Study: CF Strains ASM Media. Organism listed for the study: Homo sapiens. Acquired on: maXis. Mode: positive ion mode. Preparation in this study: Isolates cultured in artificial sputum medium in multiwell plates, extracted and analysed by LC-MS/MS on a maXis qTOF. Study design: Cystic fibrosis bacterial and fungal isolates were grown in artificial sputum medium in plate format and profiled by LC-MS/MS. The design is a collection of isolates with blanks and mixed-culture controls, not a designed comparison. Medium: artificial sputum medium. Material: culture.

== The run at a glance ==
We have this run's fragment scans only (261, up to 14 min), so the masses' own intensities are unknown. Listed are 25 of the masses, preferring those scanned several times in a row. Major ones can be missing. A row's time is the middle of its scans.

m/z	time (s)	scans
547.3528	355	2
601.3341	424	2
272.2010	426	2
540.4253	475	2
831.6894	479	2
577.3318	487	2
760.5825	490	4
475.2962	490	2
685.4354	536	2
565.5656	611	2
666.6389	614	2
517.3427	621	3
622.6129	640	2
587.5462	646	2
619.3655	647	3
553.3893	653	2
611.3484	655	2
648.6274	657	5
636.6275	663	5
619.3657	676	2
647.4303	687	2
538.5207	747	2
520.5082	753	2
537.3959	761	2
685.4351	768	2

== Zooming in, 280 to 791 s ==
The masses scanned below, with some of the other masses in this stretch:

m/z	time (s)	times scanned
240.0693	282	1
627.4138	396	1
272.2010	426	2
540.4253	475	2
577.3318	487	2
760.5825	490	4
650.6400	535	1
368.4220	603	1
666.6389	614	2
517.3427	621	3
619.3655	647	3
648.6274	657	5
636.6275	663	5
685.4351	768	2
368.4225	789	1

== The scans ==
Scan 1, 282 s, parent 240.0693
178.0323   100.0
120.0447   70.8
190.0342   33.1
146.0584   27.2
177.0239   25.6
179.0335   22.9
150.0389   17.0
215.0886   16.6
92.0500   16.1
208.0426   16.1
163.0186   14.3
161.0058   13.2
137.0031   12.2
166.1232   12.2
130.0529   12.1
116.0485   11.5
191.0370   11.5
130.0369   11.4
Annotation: Best ion formula, uncertain: C11H14NO3S+. Estimated probability 0.54.
Peaks: 208.0426: C10H10NO2S+; 178.0323: C9H8NOS+; 161.0058: C9H5OS+; 120.0447: C7H6NO+; 116.0485: C8H6N+; 92.0500: C6H6N+
Chance of each structure for C11H13NO3S [M+H]+: Thiobutacin, CSC(CC(=O)c1ccccc1N)C(=O)O (13%); Xanthiazone, CC1(C)C(CO)=CC(=O)C2=C1SCC(O)=N2 (7%); something else (80%)

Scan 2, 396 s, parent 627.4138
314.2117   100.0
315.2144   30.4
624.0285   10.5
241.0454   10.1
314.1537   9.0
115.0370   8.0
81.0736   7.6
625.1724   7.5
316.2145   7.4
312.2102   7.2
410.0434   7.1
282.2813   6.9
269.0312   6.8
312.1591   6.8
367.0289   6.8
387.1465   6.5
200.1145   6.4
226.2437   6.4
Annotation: Best ion formula, uncertain: C40H55N2O4+. This ion alone may not settle the call. Estimated probability 0.52.
Peaks: 314.2117: C20H28NO2+; 314.1537: C22H20NO+; 312.1591: C19H22NO3+; 282.2813: C18H36NO+

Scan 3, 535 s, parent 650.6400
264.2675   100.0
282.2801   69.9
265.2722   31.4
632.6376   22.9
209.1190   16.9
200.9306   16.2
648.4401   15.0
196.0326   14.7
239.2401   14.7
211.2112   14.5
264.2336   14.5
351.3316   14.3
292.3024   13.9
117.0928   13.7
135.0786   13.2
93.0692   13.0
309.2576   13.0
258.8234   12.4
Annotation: A weak lead: Cer 42:1;O2, C42H83NO3, [M+H]+. Much of the strong signal is not assigned to this ion.

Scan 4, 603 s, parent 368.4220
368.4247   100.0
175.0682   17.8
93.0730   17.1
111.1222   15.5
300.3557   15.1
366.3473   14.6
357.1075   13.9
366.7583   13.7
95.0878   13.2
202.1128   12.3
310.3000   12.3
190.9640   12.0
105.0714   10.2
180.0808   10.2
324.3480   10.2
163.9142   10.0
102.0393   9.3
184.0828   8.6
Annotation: Best ion formula, uncertain: C25H54N+. This scan alone may not settle the call. Much of the strong signal is not assigned to this ion.

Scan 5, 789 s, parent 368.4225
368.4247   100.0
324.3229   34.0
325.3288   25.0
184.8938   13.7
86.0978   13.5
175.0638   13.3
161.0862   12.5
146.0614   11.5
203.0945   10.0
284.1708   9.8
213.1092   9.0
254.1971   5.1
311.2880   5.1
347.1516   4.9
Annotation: Best ion formula, uncertain: C25H54N+. This scan alone may not settle the call. Much of the strong signal is not assigned to this ion.

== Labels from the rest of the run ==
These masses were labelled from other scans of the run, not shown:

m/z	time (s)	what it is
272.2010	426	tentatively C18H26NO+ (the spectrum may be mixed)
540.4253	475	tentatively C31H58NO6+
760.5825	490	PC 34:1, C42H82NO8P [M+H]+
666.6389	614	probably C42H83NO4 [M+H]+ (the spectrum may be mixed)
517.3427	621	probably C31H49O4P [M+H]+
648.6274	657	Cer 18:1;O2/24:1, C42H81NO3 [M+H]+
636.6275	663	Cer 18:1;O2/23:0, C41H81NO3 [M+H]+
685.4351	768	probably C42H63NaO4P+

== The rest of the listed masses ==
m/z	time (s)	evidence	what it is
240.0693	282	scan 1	tentatively C11H14NO3S+
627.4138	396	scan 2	tentatively C40H55N2O4+
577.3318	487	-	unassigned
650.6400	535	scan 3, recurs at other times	tentatively Cer 42:1;O2, C42H83NO3 [M+H]+ (the spectrum may be mixed) (perhaps background, or a peak's tail)
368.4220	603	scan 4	tentatively C25H54N+ (the spectrum may be mixed)
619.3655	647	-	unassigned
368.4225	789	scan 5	tentatively C25H54N+ (the spectrum may be mixed)